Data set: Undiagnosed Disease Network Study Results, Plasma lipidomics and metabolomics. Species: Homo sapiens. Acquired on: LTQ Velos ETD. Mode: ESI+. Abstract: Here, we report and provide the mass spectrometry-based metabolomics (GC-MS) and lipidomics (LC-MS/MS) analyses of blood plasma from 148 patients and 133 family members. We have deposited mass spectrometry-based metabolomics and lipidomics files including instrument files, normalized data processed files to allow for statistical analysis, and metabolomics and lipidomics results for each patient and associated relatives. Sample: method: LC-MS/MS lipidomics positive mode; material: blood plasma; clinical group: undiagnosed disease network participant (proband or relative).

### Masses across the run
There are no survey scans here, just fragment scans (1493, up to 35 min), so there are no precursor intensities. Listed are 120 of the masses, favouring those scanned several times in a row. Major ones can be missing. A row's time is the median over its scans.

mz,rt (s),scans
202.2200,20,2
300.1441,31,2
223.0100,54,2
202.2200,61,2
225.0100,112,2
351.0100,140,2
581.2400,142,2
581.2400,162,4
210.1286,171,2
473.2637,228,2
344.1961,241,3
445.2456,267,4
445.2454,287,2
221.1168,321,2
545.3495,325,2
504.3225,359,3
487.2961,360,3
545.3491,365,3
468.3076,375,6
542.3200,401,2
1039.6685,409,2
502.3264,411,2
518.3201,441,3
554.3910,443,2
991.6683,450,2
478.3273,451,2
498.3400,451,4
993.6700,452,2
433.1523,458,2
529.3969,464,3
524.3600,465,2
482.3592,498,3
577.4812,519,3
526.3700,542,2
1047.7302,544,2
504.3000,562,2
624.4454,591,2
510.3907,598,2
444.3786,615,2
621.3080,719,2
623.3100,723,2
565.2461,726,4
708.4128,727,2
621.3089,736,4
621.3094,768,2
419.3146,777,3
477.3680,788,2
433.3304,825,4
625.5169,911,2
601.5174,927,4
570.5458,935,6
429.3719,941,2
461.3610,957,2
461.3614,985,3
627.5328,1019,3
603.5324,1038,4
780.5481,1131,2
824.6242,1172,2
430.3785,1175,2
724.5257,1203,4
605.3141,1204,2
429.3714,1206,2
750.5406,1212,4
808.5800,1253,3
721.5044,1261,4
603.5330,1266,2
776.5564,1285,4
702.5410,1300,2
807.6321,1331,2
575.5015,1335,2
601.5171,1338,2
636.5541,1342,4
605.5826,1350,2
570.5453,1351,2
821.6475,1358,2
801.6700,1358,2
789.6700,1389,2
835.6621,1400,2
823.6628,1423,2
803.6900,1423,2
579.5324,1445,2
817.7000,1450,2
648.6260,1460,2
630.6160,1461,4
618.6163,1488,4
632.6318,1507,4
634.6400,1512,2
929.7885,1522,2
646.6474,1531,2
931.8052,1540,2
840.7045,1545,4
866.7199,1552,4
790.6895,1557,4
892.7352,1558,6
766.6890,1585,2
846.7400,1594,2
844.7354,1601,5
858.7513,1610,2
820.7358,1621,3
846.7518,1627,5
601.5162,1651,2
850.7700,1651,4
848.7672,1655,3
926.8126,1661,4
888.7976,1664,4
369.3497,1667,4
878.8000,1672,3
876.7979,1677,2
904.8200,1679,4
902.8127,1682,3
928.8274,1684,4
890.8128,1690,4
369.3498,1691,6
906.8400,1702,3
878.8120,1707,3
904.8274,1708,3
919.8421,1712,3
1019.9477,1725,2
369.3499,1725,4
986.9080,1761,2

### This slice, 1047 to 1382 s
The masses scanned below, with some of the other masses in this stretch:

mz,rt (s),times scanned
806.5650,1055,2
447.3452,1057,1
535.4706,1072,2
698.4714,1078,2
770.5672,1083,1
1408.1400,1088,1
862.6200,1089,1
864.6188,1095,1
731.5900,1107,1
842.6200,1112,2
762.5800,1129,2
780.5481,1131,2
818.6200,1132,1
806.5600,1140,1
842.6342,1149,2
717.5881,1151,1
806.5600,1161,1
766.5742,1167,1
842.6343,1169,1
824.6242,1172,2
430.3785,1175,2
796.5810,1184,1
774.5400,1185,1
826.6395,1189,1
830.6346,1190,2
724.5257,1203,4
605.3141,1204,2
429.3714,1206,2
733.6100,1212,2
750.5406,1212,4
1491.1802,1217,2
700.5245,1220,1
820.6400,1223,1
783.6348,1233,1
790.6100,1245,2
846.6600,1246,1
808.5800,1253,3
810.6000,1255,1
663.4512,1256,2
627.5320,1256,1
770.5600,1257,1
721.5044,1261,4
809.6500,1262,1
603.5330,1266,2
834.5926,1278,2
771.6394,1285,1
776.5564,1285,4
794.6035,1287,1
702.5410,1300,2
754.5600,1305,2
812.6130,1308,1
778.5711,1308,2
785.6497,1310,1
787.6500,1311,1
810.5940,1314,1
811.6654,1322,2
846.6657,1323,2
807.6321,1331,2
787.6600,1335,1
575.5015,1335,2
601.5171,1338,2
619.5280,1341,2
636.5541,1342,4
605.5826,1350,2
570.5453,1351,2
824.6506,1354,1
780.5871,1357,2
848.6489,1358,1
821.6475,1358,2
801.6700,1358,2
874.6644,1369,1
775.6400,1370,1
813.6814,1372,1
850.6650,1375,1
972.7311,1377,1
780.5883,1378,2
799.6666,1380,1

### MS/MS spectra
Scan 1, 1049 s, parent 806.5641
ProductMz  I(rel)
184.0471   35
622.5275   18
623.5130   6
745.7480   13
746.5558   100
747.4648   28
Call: Best ion formula, uncertain: C46H81NO8P+. A better scan would help confirm this.

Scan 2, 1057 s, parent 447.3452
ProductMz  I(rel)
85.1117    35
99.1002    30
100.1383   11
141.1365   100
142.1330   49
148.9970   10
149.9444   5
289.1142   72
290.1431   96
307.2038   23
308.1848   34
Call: Best ion formula, uncertain: C28H47O4+. A better scan would help confirm this. Some main peaks are unassigned, so the spectrum may be mixed.

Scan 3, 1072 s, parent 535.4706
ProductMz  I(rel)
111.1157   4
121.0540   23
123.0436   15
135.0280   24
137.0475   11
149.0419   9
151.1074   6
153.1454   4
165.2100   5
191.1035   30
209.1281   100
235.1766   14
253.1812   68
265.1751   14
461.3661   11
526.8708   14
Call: The ion is C34H63O4+. A better scan would help confirm this. Some main peaks are unassigned, so the spectrum may be mixed.

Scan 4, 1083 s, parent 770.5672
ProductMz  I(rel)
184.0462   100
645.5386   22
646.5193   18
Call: Best ion formula, uncertain: C43H81NO8P+. A better scan would help confirm this.

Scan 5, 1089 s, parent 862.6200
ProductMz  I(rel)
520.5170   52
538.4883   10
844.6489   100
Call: The ion is C46H88NO13+. A better scan would help confirm this. Some main peaks are unassigned, so the spectrum may be mixed.

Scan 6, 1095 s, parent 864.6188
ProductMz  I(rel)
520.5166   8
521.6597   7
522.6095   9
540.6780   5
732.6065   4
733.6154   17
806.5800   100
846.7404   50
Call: Best ion formula, uncertain: C46H88NO13+. The selected precursor is its M+2 isotope peak.

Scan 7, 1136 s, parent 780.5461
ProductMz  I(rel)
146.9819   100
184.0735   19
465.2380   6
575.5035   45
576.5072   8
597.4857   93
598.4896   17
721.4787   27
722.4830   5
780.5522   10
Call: Tentatively the lipid PC 34:2 (C42H80NO8P, [M+Na]+). Confidence 0.60.
Peak formulas, by exact mass:
- 146.9819 C2H5NaO4P+
- 465.2380 C23H39NaO6P+
- 721.4787 C39H71NaO8P+
- 780.5522 C42H80NNaO8P+ precursor

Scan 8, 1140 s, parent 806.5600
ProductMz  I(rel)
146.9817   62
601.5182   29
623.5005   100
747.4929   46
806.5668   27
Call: Best ion formula, uncertain: C44H82NNaO8P+. Confidence 0.72. Class: Glycerophospholipids. A better scan would help confirm this.
Peak formulas, by exact mass:
- 146.9817 C2H5NaO4P+
- 747.4929 C41H73NaO8P+
- 806.5668 C44H82NNaO8P+ precursor

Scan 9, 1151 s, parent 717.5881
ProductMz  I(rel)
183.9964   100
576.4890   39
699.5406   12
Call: Best ion formula, uncertain: C40H82N2O6P+. A better scan would help confirm this.

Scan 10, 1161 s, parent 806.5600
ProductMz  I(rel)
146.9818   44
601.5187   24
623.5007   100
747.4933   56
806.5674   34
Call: Likely the lipid PC 36:3 (C44H82NO8P, [M+Na]+). Confidence 0.83.
Peak formulas, by exact mass:
- 146.9818 C2H5NaO4P+
- 747.4933 C41H73NaO8P+
- 806.5674 C44H82NNaO8P+ precursor

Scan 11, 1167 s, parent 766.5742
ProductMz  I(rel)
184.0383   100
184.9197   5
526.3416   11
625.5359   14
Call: Best ion formula, uncertain: C44H81NO7P+. Confidence 0.51.
Peak formulas, by exact mass:
- 184.0383 C11H6NO2+
- 526.3416 C29H51O6P+•

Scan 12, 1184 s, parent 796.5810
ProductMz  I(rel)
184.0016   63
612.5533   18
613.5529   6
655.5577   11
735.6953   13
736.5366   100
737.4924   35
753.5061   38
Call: Likely the lipid PE 40:4 (C45H82NO8P, [M+H]+).

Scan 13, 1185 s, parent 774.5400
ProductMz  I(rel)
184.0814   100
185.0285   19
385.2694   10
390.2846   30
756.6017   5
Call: Best ion formula, uncertain: C45H77NO7P+.

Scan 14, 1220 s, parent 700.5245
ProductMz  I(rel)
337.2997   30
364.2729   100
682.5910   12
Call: Best ion formula, uncertain: C39H75NO7P+. Confidence 0.71.

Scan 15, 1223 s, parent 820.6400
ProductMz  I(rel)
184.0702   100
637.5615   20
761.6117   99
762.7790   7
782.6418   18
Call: Best ion formula, uncertain: C45H91NO9P+.

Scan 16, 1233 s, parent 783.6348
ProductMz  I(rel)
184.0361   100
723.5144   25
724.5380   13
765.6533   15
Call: C45H88N2O6P+; most likely C45H87N2O6P as [M+H]+. No structure assigned. Confidence 0.88. Class: Sphingolipids. A better scan would help confirm this.
Peak formulas, by exact mass:
- 184.0361 C4H11NO5P+

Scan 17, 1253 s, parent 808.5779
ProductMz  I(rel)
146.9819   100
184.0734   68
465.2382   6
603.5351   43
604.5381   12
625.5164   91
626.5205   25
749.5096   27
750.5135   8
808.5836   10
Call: Tentatively the lipid PC 36:2 (C44H84NO8P, [M+Na]+). A better scan would help confirm this. Confidence 0.65.
Peak formulas, by exact mass:
- 146.9819 C2H5NaO4P+
- 465.2382 C23H39NaO6P+
- 749.5096 C41H75NaO8P+
- 808.5836 C44H84NNaO8P+ precursor

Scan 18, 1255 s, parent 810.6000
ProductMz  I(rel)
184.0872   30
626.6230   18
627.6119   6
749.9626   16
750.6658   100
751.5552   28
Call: Best ion formula, uncertain: C46H85NO8P+. A better scan would help confirm this. Some main peaks are unassigned, so the spectrum may be mixed.

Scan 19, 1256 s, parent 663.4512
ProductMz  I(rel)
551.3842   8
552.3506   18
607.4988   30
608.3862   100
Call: The ion is C42H64O4P+. A better scan would help confirm this. Some main peaks are unassigned, so the spectrum may be mixed.

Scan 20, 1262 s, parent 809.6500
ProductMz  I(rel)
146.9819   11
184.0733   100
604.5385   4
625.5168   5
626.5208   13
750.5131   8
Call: Tentatively the lipid SM 42:4;O2 (C47H89N2O6P, [M+H]+). A better scan would help confirm this. Confidence 0.60.
Peak formulas, by exact mass:
- 184.0733 C5H15NO4P+

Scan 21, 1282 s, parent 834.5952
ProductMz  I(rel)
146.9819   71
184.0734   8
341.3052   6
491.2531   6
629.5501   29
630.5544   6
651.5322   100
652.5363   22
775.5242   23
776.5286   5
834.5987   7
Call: Best ion formula, uncertain: C46H86NNaO8P+. Confidence 0.59.
Peak formulas, by exact mass:
- 146.9819 C2H5NaO4P+
- 341.3052 C21H41O3+
- 491.2531 C25H41NaO6P+
- 775.5242 C43H77NaO8P+
- 834.5987 C46H86NNaO8P+ precursor

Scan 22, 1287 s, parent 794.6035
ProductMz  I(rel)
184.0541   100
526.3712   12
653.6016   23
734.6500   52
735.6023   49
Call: Best ion formula, uncertain: C46H85NO7P+. A better scan would help confirm this. Some main peaks are unassigned, so the spectrum may be mixed.

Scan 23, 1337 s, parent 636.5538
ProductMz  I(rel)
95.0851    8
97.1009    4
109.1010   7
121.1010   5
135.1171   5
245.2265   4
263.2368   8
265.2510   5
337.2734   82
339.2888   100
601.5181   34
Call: Fragments are those of a diacylglycerol. Mass fits DG 18:1_18:2, C39H70O5, as [M+NH4]+.
Peak formulas, by exact mass:
- 95.0851 C7H11+
- 97.1009 C7H13+
- 109.1010 C8H13+
- 121.1010 C9H13+
- 135.1171 C10H15+
- 245.2265 C18H29+
- 263.2368 C18H31O+
- 265.2510 C18H33O+
- 337.2734 C21H37O3+
- 339.2888 C21H39O3+
- 601.5181 C39H69O4+

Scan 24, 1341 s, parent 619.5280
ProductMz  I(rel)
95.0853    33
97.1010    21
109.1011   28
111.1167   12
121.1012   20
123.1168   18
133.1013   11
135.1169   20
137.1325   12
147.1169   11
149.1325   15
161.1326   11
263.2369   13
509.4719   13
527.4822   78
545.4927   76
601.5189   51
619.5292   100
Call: Appears at about the same time as scan 23, and together they fit one molecule, C39H70O5, as [M+NH4]+ there and [M+H]+ here. The ion is then C39H71O5+.
Peak formulas, by exact mass:
- 95.0853 C7H11+
- 97.1010 C7H13+
- 109.1011 C8H13+
- 111.1167 C8H15+
- 121.1012 C9H13+
- 123.1168 C9H15+
- 133.1013 C10H13+
- 135.1169 C10H15+
- 137.1325 C10H17+
- 147.1169 C11H15+
- 149.1325 C11H17+
- 161.1326 C12H17+
- 263.2369 C18H31O+
- 509.4719 C36H61O+
- 527.4822 C36H63O2+
- 545.4927 C36H65O3+
- 601.5189 C39H69O4+
- 619.5292 C39H71O5+ precursor

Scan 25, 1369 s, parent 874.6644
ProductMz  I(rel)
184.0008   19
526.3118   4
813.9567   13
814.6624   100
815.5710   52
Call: C52H93NO7P+; most likely C52H92NO7P as [M+H]+. No structure assigned. A better scan would help confirm this. Confidence 0.75.
Peak formulas, by exact mass:
- 184.0008 C3H7NO6P+
- 814.6624 C51H91O5P+•

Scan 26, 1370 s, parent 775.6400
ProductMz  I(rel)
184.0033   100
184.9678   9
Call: Best ion formula, uncertain: C44H89NO7P+. The selected precursor is its M+1 isotope peak.

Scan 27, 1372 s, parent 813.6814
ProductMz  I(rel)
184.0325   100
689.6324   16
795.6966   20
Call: Best ion formula, uncertain: C47H94N2O6P+. A better scan would help confirm this.

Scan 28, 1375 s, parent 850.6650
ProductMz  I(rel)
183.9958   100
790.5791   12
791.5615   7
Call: Best ion formula, uncertain: C50H93NO7P+. A better scan would help confirm this.

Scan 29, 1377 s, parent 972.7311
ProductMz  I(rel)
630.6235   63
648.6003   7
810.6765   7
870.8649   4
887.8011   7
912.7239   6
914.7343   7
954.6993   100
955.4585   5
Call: Best ion formula, uncertain: C54H102NO13+. Confidence 0.76. Class: Sphingolipids.
Peak formulas, by exact mass:
- 810.6765 C48H92NO8+
- 954.6993 C54H98O13+•

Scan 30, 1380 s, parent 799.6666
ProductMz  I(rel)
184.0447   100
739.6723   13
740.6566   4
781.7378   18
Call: Best ion formula, uncertain: C46H92N2O6P+. A better scan would help confirm this.

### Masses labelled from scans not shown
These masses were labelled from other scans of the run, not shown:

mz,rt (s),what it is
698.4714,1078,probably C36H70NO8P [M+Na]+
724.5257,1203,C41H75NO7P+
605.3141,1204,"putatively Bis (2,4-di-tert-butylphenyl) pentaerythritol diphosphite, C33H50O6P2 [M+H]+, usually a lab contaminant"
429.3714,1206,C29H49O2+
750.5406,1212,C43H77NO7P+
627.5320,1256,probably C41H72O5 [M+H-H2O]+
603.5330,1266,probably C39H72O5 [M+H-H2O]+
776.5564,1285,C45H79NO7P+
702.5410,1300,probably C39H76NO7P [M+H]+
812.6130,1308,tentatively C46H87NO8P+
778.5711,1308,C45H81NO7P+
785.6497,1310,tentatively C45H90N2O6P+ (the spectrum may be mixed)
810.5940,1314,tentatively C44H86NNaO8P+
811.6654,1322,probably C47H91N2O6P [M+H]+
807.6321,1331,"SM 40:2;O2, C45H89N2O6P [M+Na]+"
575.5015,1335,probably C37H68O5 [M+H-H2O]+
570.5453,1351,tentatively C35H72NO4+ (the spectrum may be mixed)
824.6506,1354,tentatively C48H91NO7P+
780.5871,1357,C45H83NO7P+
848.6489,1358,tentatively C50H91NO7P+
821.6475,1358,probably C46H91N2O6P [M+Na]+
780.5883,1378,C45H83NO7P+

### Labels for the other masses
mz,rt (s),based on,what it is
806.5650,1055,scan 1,tentatively C46H81NO8P+
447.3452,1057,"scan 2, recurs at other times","tentatively C28H47O4+ (the spectrum may be mixed) (perhaps background, or a peak's tail)"
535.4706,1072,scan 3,probably C34H63O4+ (the spectrum may be mixed)
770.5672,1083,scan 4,tentatively C43H81NO8P+
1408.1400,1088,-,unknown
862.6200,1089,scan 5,probably C46H88NO13+ (the spectrum may be mixed)
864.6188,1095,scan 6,perhaps an isotope peak of C46H88NO13+
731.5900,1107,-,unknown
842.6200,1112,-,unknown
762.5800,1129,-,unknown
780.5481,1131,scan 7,"tentatively PC 34:2, C42H80NO8P [M+Na]+"
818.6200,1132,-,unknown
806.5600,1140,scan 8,tentatively C44H82NNaO8P+
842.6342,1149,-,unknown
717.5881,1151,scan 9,tentatively C40H82N2O6P+
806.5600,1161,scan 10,"likely PC 36:3, C44H82NO8P [M+Na]+"
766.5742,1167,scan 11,tentatively C44H81NO7P+
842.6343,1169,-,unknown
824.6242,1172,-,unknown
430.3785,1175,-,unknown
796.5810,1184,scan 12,"likely PE 40:4, C45H82NO8P [M+H]+"
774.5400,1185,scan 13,tentatively C45H77NO7P+
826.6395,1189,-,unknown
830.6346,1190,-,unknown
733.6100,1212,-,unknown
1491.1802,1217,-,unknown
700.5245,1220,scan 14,tentatively C39H75NO7P+
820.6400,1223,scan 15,tentatively C45H91NO9P+
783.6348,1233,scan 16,probably C45H87N2O6P [M+H]+
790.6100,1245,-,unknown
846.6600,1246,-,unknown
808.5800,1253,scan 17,"tentatively PC 36:2, C44H84NO8P [M+Na]+"
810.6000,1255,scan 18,tentatively C46H85NO8P+ (the spectrum may be mixed)
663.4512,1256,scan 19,probably C42H64O4P+ (the spectrum may be mixed)
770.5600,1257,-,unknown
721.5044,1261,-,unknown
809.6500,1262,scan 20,"tentatively SM 42:4;O2, C47H89N2O6P [M+H]+"
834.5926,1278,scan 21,tentatively C46H86NNaO8P+
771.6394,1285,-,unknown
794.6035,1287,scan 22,tentatively C46H85NO7P+ (the spectrum may be mixed)
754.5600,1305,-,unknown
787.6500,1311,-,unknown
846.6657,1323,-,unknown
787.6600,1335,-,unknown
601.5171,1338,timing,probably [M+H-H2O]+ of the molecule that gives 636.5541 (DG 18:1_18:2)
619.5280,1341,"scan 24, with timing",probably [M+H]+ of the molecule that gives 636.5541 (DG 18:1_18:2)
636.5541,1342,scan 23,"DG 18:1_18:2, C39H70O5 [M+NH4]+"
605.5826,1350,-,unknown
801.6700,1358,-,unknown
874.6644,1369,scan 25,probably C52H92NO7P [M+H]+
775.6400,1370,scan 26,perhaps an isotope peak of C44H89NO7P+
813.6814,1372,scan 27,tentatively C47H94N2O6P+
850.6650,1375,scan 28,tentatively C50H93NO7P+
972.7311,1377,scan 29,tentatively C54H102NO13+
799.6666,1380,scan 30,tentatively C46H92N2O6P+

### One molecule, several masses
- At 1342 s, 3 masses probably come from one molecule, DG 18:1_18:2 (C39H70O5): 636.5541 [M+NH4]+, 619.5280 [M+H]+ and 601.5171 [M+H-H2O]+.